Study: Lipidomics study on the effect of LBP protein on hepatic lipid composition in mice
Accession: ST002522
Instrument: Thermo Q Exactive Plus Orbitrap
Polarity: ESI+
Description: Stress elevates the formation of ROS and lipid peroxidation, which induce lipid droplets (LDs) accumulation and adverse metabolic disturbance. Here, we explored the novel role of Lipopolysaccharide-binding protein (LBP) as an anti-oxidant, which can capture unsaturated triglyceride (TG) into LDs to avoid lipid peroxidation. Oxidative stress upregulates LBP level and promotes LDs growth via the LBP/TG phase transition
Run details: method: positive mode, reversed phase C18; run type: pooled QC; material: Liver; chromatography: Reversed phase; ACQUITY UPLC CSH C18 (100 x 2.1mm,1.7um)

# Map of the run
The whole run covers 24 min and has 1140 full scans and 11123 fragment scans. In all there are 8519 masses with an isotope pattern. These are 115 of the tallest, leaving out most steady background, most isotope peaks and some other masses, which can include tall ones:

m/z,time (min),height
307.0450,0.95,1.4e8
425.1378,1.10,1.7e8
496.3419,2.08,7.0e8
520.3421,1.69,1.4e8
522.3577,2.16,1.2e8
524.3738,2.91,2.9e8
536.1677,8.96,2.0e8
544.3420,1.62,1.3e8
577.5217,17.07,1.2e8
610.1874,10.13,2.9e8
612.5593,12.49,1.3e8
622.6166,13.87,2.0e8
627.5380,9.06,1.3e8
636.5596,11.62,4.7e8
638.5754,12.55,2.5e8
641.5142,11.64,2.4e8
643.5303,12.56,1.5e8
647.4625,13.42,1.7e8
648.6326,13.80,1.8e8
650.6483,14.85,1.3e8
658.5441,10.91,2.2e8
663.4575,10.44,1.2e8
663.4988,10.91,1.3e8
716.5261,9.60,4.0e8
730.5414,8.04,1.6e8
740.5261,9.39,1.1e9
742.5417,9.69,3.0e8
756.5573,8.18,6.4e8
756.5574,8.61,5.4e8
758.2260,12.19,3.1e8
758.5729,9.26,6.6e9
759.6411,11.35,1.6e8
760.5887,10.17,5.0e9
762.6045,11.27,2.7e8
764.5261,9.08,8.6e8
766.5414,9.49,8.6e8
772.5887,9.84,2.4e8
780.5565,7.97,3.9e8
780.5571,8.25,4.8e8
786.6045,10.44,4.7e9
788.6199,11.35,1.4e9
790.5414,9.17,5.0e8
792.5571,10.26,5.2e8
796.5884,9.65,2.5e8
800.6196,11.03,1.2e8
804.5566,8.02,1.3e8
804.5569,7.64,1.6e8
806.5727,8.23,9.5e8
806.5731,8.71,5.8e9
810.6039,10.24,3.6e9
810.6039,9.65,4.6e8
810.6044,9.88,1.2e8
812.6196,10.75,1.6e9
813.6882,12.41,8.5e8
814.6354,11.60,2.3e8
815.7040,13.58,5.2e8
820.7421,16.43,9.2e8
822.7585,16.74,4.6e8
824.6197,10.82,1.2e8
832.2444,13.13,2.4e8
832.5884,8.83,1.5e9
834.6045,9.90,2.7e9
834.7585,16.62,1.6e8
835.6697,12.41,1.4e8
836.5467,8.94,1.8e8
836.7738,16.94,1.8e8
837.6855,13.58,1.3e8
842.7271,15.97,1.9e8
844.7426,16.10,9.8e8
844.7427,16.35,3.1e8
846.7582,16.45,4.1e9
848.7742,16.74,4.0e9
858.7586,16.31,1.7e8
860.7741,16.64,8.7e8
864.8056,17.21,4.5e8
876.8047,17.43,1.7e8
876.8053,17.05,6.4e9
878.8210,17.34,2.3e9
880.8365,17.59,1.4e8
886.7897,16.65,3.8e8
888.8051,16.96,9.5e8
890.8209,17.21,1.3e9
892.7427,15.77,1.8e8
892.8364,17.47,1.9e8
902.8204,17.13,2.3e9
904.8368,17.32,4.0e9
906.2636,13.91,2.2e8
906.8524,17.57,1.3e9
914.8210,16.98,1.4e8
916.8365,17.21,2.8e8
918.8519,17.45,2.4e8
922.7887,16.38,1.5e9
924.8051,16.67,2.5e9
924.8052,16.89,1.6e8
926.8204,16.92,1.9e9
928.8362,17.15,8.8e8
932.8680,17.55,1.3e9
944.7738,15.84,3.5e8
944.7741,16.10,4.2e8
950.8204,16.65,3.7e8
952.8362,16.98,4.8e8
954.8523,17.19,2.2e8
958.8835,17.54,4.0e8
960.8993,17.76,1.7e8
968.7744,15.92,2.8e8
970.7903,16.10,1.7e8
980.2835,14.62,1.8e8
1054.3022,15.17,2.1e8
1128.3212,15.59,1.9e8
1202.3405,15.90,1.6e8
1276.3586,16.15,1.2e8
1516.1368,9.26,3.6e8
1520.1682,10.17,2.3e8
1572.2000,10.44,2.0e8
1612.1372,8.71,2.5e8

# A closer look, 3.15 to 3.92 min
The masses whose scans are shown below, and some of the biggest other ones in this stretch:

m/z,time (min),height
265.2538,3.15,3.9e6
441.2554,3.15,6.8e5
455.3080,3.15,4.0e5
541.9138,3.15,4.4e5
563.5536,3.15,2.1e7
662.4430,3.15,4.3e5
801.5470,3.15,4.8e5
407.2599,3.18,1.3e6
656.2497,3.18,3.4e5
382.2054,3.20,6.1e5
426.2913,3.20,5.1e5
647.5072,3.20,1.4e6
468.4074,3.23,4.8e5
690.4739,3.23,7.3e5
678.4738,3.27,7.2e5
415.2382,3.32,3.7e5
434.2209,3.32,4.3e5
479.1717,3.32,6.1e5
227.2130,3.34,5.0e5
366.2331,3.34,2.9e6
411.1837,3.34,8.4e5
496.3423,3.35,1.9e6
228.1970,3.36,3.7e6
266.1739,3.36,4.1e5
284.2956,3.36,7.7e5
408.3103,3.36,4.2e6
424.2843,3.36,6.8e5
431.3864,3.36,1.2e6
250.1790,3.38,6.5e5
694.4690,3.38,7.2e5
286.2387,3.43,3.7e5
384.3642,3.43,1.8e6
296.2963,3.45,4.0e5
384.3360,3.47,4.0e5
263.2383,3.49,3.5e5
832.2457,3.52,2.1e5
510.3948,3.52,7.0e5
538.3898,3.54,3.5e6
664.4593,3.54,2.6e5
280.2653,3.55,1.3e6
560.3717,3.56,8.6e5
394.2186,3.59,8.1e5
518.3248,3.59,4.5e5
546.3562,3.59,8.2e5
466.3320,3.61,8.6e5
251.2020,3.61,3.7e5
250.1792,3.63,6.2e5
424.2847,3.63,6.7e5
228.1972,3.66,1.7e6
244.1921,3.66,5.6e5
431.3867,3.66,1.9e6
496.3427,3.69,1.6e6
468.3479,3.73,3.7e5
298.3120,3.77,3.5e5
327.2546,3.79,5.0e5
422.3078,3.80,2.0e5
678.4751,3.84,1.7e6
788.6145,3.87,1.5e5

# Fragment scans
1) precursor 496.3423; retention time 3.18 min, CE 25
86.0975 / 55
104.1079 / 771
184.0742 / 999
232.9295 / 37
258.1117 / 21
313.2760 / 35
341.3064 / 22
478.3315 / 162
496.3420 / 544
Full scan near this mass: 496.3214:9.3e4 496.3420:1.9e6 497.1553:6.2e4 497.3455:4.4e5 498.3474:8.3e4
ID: [M+H]+ of LPC 16:0, C24H50NO7P (rule-based lipid annotation).
Annotated peaks:
496.3420: C24H51NO7P+ (precursor)
478.3315: C24H49NO6P+ (loss of H2O)
184.0742: C5H15NO4P+
104.1079: C5H14NO+
86.0975: C5H12N+

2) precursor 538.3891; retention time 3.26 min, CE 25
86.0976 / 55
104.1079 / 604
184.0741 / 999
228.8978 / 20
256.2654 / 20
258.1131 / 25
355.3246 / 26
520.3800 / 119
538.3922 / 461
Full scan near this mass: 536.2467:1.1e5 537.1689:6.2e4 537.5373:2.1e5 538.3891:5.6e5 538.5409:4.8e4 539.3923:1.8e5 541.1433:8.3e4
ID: LPC 19:0, C27H56NO7P, [M+H]+; lysophosphatidylcholine by its class-specific fragments. Branching and the place of the chain on the backbone are not determined.
Annotated peaks:
538.3922: C27H57NO7P+ (precursor)
520.3800: C27H55NO6P+ (loss of H2O)
184.0741: C5H15NO4P+
104.1079: C5H14NO+
86.0976: C5H12N+

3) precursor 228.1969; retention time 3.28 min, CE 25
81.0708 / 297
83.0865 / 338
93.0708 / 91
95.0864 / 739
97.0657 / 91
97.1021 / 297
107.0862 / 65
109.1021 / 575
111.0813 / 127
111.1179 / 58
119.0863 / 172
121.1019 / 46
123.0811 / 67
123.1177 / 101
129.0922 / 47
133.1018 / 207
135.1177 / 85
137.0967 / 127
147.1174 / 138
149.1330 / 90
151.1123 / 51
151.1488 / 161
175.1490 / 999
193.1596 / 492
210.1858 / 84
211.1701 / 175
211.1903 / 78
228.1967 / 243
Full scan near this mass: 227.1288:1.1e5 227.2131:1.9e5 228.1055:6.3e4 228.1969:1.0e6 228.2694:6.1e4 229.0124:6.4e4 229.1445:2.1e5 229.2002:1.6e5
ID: Composition C13H26NO2+; not identified further. Confidence 1.00. Class: Fatty Acyls.
Annotated peaks:
228.1967: C13H26NO2+ (precursor)
193.1596: C13H21O+ (loss of H2O + NH3)
175.1490: C13H19+ (loss of 2 H2O + NH3)
151.1488: C11H19+ (loss of C2H7NO2)
151.1123: C10H15O+
149.1330: C11H17+
147.1174: C11H15+
135.1177: C10H15+
133.1018: C10H13+
129.0922: C7H13O2+ (loss of C6H13N)
123.1177: C9H15+
123.0811: C8H11O+
121.1019: C9H13+
119.0863: C9H11+
111.1179: C8H15+
111.0813: C7H11O+
109.1021: C8H13+
107.0862: C8H11+
97.1021: C7H13+
97.0657: C6H9O+
95.0864: C7H11+
93.0708: C7H9+
83.0865: C6H11+
81.0708: C6H9+

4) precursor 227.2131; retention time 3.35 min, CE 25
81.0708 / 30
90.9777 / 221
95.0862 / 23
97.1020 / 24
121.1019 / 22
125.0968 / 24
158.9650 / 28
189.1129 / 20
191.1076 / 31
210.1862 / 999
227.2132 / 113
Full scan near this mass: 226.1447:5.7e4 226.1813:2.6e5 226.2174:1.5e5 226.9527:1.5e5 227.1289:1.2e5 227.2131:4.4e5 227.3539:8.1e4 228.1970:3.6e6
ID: Tentative composition C13H27N2O+. Confidence 0.79. The spectrum may be mixed.
Annotated peaks:
227.2132: C13H27N2O+ (precursor)
210.1862: C13H24NO+ (loss of NH3)

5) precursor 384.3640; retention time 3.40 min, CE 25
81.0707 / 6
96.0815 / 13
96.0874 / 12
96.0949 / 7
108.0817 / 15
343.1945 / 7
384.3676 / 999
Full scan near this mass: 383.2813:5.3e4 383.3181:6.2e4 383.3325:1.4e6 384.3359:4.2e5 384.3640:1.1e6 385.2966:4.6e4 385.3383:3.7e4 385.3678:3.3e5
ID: Ion C27H46N+, likely [M+H]+ of C27H45N; structure open. Confidence 0.80. Class: Steroids and steroid derivatives.
Annotated peaks:
384.3676: C27H46N+ (precursor)
108.0817: C7H10N+
96.0815: C6H10N+
81.0707: C6H9+
Structure candidates for C27H45N [M+H]+, most likely first:
17% CC(C)CCCC(C)C1CCC2C3CCC4=CC(=N)CCC4(C)C3CCC12C (in silico)
83% not listed

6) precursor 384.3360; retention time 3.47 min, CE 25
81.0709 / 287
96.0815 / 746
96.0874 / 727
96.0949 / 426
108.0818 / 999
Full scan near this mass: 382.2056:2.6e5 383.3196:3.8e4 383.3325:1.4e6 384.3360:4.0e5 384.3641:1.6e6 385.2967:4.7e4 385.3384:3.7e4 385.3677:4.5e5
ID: Composition C27H43O+; not identified further. The selected precursor is its M+1 isotope peak. The spectrum may be mixed.

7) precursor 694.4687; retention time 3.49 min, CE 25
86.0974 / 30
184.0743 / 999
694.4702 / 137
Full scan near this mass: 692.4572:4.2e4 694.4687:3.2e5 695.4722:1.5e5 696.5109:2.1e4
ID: Tentative composition C35H69NO10P+. Confidence 0.65.
Annotated peaks:
694.4702: C35H69NO10P+ (precursor)
184.0743: C5H15NO4P+

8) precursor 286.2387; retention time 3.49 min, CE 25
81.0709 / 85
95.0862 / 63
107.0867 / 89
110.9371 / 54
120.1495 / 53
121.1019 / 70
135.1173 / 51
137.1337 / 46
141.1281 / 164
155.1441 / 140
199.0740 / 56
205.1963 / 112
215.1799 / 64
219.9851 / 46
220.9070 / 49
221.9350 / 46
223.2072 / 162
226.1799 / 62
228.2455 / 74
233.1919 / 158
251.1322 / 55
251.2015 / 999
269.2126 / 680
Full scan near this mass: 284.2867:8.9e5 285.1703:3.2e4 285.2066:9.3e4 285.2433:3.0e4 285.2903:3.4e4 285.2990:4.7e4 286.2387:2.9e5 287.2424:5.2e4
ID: Ion C16H32NO3+, likely [M+NH4]+ of C16H28O3; structure open. Confidence 0.85.
Annotated peaks:
269.2126: C16H29O3+ (loss of NH3)
233.1919: C16H25O+ (loss of 2 H2O + NH3)
223.2072: C15H27O+ (loss of CH5NO2)
205.1963: C15H25+
155.1441: C10H19O+
141.1281: C9H17O+
137.1337: C10H17+
135.1173: C10H15+
121.1019: C9H13+
107.0867: C8H11+
95.0862: C7H11+
81.0709: C6H9+

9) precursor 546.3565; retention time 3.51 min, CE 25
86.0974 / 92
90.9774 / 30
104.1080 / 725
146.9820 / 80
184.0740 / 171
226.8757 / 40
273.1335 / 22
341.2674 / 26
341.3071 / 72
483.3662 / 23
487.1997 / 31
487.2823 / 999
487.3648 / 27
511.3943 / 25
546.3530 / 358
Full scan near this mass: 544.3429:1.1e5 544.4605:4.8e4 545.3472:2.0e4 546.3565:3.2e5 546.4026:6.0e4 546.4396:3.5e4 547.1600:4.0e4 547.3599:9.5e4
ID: Ion C26H54NNaO7P+, likely [M+Na]+ of C26H54NO7P; structure open. Confidence 0.94. Class: Glycerophospholipids.
Annotated peaks:
546.3530: C26H54NNaO7P+ (precursor)
487.2823: C23H45NaO7P+ (loss of C3H9N)
341.3071: C21H41O3+
104.1080: C5H14NO+
86.0974: C5H12N+

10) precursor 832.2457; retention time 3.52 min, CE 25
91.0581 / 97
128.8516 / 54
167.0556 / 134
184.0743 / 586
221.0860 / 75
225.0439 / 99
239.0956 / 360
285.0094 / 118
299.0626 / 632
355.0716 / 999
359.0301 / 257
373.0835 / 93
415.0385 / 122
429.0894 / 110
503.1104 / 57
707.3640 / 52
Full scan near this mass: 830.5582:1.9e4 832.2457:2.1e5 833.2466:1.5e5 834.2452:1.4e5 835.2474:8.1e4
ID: Reads as siloxane background ion. Confidence 0.95.

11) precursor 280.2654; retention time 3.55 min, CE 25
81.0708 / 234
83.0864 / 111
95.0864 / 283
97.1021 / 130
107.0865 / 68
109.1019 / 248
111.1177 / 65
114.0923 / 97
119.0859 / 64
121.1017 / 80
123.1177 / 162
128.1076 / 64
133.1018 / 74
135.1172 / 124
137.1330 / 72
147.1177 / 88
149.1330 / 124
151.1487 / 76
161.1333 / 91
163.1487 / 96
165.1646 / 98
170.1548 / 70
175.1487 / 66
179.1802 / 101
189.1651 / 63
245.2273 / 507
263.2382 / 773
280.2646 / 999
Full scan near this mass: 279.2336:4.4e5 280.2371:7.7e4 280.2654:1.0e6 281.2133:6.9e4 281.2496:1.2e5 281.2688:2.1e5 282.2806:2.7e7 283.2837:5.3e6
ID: Likely the lipid FA 18:2 amide (C18H33NO, [M+H]+). Confidence 0.72.
Annotated peaks:
280.2646: C18H34NO+ (precursor)
263.2382: C18H31O+ (loss of NH3)
179.1802: C13H23+
170.1548: C10H20NO+
165.1646: C12H21+
163.1487: C12H19+
151.1487: C11H19+
149.1330: C11H17+
147.1177: C11H15+
137.1330: C10H17+
135.1172: C10H15+
133.1018: C10H13+
128.1076: C7H14NO+
123.1177: C9H15+
121.1017: C9H13+
119.0859: C9H11+
114.0923: C6H12NO+
111.1177: C8H15+
109.1019: C8H13+
107.0865: C8H11+
97.1021: C7H13+
95.0864: C7H11+
83.0864: C6H11+
81.0708: C6H9+

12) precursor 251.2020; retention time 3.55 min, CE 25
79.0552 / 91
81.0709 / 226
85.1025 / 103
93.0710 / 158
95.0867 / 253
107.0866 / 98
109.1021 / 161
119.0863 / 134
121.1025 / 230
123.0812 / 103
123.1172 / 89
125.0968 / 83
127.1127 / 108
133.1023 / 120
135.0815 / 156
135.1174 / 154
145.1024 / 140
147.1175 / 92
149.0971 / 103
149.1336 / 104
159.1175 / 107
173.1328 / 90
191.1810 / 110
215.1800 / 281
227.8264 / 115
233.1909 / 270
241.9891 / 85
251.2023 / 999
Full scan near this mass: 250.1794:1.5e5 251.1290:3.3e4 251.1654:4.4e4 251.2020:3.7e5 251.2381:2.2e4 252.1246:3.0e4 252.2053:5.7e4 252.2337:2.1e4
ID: Composition C16H27O2+; not identified further. Confidence 1.00.
Annotated peaks:
251.2023: C16H27O2+ (precursor)
191.1810: C14H23+ (loss of C2H4O2)
149.1336: C11H17+
149.0971: C10H13O+
147.1175: C11H15+
135.1174: C10H15+
135.0815: C9H11O+
133.1023: C10H13+
127.1127: C8H15O+
125.0968: C8H13O+
123.1172: C9H15+
123.0812: C8H11O+
121.1025: C9H13+
119.0863: C9H11+
109.1021: C8H13+
107.0866: C8H11+
95.0867: C7H11+
93.0710: C7H9+
85.1025: C6H13+
81.0709: C6H9+
79.0552: C6H7+

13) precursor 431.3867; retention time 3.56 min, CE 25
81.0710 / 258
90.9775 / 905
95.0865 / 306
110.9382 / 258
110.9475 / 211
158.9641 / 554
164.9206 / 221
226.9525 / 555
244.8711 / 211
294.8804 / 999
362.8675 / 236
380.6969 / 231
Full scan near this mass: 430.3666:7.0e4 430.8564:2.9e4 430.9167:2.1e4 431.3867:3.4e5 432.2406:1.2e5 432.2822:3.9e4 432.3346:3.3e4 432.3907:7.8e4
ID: Small ions: 95.0865 C7H11+, 81.0710 C6H9+.

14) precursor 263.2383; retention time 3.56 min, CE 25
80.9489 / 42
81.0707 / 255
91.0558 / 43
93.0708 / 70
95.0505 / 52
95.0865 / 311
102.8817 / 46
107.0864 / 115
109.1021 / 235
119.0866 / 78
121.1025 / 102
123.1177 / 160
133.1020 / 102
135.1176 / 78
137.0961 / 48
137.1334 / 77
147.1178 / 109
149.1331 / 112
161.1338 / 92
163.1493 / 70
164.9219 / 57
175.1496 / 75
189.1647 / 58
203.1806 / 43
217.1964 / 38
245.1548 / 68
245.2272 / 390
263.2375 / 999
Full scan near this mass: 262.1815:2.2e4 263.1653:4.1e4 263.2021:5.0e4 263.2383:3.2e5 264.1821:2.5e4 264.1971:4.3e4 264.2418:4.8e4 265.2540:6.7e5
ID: Small ions: 163.1493 C12H19+, 161.1338 C12H17+, 149.1331 C11H17+, 147.1178 C11H15+, 137.1334 C10H17+, 135.1176 C10H15+, 133.1020 C10H13+, 123.1177 C9H15+, 121.1025 C9H13+, 119.0866 C9H11+, 109.1021 C8H13+, 107.0864 C8H11+, 95.0865 C7H11+, 95.0505 C6H7O+, 93.0708 C7H9+, 81.0707 C6H9+.

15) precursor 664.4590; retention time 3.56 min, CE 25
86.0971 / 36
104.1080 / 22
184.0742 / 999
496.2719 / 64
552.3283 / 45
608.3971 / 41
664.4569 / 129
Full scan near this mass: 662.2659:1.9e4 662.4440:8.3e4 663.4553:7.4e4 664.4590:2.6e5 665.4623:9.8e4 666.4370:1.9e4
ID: Tentative composition C34H67NO9P+. Confidence 0.53. Class: Glycerophospholipids.
Annotated peaks:
664.4569: C34H67NO9P+ (precursor)
608.3971: C30H59NO9P+ (loss of C4H8)
496.2719: C22H43NO9P+
184.0742: C5H15NO4P+
Structure candidates for C34H67NO9P [M]+, most likely first:
7% CCCCCCCCCCCCCCCC(=O)OCCC(COP(=O)(O)OCC[N+](C)(C)C)OC(=O)CCCCCCCC=O
93% not listed

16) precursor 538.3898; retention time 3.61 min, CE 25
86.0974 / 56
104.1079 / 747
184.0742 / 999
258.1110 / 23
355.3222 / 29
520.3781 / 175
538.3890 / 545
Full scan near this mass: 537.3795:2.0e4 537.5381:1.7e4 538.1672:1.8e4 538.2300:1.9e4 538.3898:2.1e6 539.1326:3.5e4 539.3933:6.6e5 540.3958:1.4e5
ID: Level 3: LPC 19:0 | C27H56NO7P | [M+H]+.
Annotated peaks:
538.3890: C27H57NO7P+ (precursor)
184.0742: C5H15NO4P+
104.1079: C5H14NO+
86.0974: C5H12N+

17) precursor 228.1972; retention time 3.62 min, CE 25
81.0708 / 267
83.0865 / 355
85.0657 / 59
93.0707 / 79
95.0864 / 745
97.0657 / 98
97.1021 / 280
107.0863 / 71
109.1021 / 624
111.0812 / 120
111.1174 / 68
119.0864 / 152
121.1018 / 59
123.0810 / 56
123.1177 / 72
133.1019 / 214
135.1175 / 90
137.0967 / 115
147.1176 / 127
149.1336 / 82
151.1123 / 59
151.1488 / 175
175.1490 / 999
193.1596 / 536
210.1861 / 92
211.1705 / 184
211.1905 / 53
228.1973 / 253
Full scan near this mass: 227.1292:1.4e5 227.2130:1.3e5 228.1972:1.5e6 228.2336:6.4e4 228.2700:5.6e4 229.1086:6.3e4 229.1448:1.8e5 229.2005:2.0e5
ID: Composition C13H26NO2+; not identified further. Confidence 1.00. Class: Fatty Acyls.
Annotated peaks:
228.1973: C13H26NO2+ (precursor)
211.1705: C13H23O2+ (loss of NH3)
210.1861: C13H24NO+ (loss of H2O)
193.1596: C13H21O+ (loss of H2O + NH3)
175.1490: C13H19+ (loss of 2 H2O + NH3)
151.1488: C11H19+ (loss of C2H7NO2)
151.1123: C10H15O+
149.1336: C11H17+
147.1176: C11H15+
135.1175: C10H15+
133.1019: C10H13+
123.1177: C9H15+
123.0810: C8H11O+
121.1018: C9H13+
119.0864: C9H11+
111.1174: C8H15+
111.0812: C7H11O+
109.1021: C8H13+
107.0863: C8H11+
97.1021: C7H13+
97.0657: C6H9O+
95.0864: C7H11+
93.0707: C7H9+
85.0657: C5H9O+
83.0865: C6H11+
81.0708: C6H9+

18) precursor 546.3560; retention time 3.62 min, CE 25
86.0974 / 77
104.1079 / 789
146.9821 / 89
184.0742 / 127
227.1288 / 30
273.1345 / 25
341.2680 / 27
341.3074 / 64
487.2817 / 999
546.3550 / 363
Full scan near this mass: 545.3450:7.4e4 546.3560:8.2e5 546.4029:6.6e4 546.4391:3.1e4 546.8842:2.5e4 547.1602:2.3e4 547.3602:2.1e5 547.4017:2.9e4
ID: Tentatively the lipid LPC 18:0 (C26H54NO7P, [M+Na]+). Confidence 0.69.
Annotated peaks:
546.3550: C26H54NNaO7P+ (precursor)
487.2817: C23H45NaO7P+ (loss of C3H9N)
341.3074: C21H41O3+
146.9821: C2H5NaO4P+
104.1079: C5H14NO+
86.0974: C5H12N+

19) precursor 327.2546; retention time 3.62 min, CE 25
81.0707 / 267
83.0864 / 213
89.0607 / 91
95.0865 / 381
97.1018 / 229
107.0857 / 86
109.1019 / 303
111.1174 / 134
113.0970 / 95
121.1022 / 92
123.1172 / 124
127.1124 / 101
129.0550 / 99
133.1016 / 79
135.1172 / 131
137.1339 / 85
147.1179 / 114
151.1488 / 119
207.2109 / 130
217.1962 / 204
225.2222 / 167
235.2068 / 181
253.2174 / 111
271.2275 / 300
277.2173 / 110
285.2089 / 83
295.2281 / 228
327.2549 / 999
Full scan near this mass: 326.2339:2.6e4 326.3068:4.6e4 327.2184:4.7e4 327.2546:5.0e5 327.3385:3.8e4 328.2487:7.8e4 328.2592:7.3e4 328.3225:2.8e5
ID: Composition C19H35O4+; not identified further. Confidence 0.97.
Annotated peaks:
327.2549: C19H35O4+ (precursor)
295.2281: C18H31O3+ (loss of CH4O)
285.2089: C16H29O4+ (loss of C3H6)
253.2174: C16H29O2+ (loss of C3H6O2)
235.2068: C16H27O+ (loss of C3H8O3)
217.1962: C16H25+
151.1488: C11H19+
147.1179: C11H15+
137.1339: C10H17+
135.1172: C10H15+
133.1016: C10H13+
129.0550: C6H9O3+
127.1124: C8H15O+
123.1172: C9H15+
121.1022: C9H13+
113.0970: C7H13O+
111.1174: C8H15+
109.1019: C8H13+
107.0857: C8H11+
97.1018: C7H13+
95.0865: C7H11+
83.0864: C6H11+
81.0707: C6H9+

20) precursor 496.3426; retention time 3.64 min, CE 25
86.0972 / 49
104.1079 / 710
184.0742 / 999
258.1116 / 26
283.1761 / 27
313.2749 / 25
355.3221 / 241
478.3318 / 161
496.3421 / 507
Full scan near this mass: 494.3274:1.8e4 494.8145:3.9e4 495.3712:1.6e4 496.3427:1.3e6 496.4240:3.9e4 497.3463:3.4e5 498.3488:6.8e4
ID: Composition C24H51NO7P+; not identified further. Confidence 1.00. Class: Glycerophospholipids.
Annotated peaks:
496.3421: C24H51NO7P+ (precursor)
478.3318: C24H49NO6P+ (loss of H2O)
184.0742: C5H15NO4P+
104.1079: C5H14NO+
86.0972: C5H12N+

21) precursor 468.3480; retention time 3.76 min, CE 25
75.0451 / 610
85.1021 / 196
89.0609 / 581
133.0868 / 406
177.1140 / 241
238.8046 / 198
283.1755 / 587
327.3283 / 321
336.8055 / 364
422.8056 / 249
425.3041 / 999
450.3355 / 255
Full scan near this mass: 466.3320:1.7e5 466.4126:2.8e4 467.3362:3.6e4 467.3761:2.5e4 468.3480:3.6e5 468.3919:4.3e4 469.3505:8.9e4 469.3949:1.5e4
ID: Composition C23H51NO6P+; not identified further.

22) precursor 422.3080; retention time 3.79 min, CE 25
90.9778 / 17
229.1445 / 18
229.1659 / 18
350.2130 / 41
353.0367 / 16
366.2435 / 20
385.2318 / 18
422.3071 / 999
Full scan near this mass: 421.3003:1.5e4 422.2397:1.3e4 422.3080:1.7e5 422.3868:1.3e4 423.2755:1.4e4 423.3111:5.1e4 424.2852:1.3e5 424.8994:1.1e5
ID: Tentative composition C28H40NO2+. A better scan would help confirm this.

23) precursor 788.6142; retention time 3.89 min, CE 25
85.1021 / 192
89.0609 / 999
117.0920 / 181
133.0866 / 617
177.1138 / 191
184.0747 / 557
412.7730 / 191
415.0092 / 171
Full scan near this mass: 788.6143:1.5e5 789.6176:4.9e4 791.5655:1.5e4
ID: Small ions: 117.0920 C6H13O2+, 89.0609 C4H9O2+, 85.1021 C6H13+. Often a marker: 89.0609 (polyethylene glycol unit); isomers are possible.

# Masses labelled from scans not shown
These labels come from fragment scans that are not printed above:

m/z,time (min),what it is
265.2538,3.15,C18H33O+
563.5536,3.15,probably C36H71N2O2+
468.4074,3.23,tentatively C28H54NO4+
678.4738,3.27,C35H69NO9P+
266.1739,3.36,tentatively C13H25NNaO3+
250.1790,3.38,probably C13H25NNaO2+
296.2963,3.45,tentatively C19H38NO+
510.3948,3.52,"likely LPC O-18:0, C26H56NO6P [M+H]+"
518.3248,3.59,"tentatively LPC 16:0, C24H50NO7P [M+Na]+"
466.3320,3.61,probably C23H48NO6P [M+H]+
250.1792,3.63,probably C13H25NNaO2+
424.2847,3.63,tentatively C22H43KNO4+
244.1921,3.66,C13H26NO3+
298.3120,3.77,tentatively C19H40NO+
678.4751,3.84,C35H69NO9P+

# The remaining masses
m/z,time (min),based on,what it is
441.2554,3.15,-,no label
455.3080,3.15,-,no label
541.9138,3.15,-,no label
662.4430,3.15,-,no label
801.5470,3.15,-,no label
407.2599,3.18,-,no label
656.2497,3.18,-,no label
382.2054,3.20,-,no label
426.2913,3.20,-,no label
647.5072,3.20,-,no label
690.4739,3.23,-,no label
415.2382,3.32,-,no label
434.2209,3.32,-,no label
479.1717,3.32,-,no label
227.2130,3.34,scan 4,tentatively C13H27N2O+ (the spectrum may be mixed)
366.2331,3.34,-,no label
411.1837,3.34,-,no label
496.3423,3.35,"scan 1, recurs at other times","LPC 16:0, C24H50NO7P [M+H]+ (perhaps background, or a peak's tail)"
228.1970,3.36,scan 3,C13H26NO2+
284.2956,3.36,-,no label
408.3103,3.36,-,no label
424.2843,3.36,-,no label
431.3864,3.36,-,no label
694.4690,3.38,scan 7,tentatively C35H69NO10P+
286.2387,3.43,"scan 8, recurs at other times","probably C16H28O3 [M+NH4]+ (perhaps background, or a peak's tail)"
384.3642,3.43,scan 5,probably C27H45N [M+H]+
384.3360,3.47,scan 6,perhaps an isotope peak of C27H43O+
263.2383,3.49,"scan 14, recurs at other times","no label (perhaps background, or a peak's tail)"
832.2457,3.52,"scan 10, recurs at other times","probably a siloxane background ion (perhaps background, or a peak's tail)"
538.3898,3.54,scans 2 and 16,"LPC 19:0, C27H56NO7P [M+H]+"
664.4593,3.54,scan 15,tentatively C34H67NO9P+
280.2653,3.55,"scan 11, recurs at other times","likely FA 18:2 amide, C18H33NO [M+H]+ (perhaps background, or a peak's tail)"
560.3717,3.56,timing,probably [M+Na]+ of the molecule that gives 538.3898 (LPC 19:0)
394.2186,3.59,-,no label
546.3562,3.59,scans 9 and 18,"tentatively LPC 18:0, C26H54NO7P [M+Na]+"
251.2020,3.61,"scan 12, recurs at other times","C16H27O2+ (perhaps background, or a peak's tail)"
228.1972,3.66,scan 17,C13H26NO2+
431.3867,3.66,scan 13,no label
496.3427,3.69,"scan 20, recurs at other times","C24H51NO7P+ (perhaps background, or a peak's tail)"
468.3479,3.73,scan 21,probably C23H51NO6P+
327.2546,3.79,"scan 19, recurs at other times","C19H35O4+ (perhaps background, or a peak's tail)"
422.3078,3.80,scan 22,tentatively C28H40NO2+
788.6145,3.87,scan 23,no label

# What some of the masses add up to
- At 3.54 min, 2 masses probably come from one molecule, LPC 19:0 (C27H56NO7P): 538.3898 [M+H]+ and 560.3717 [M+Na]+.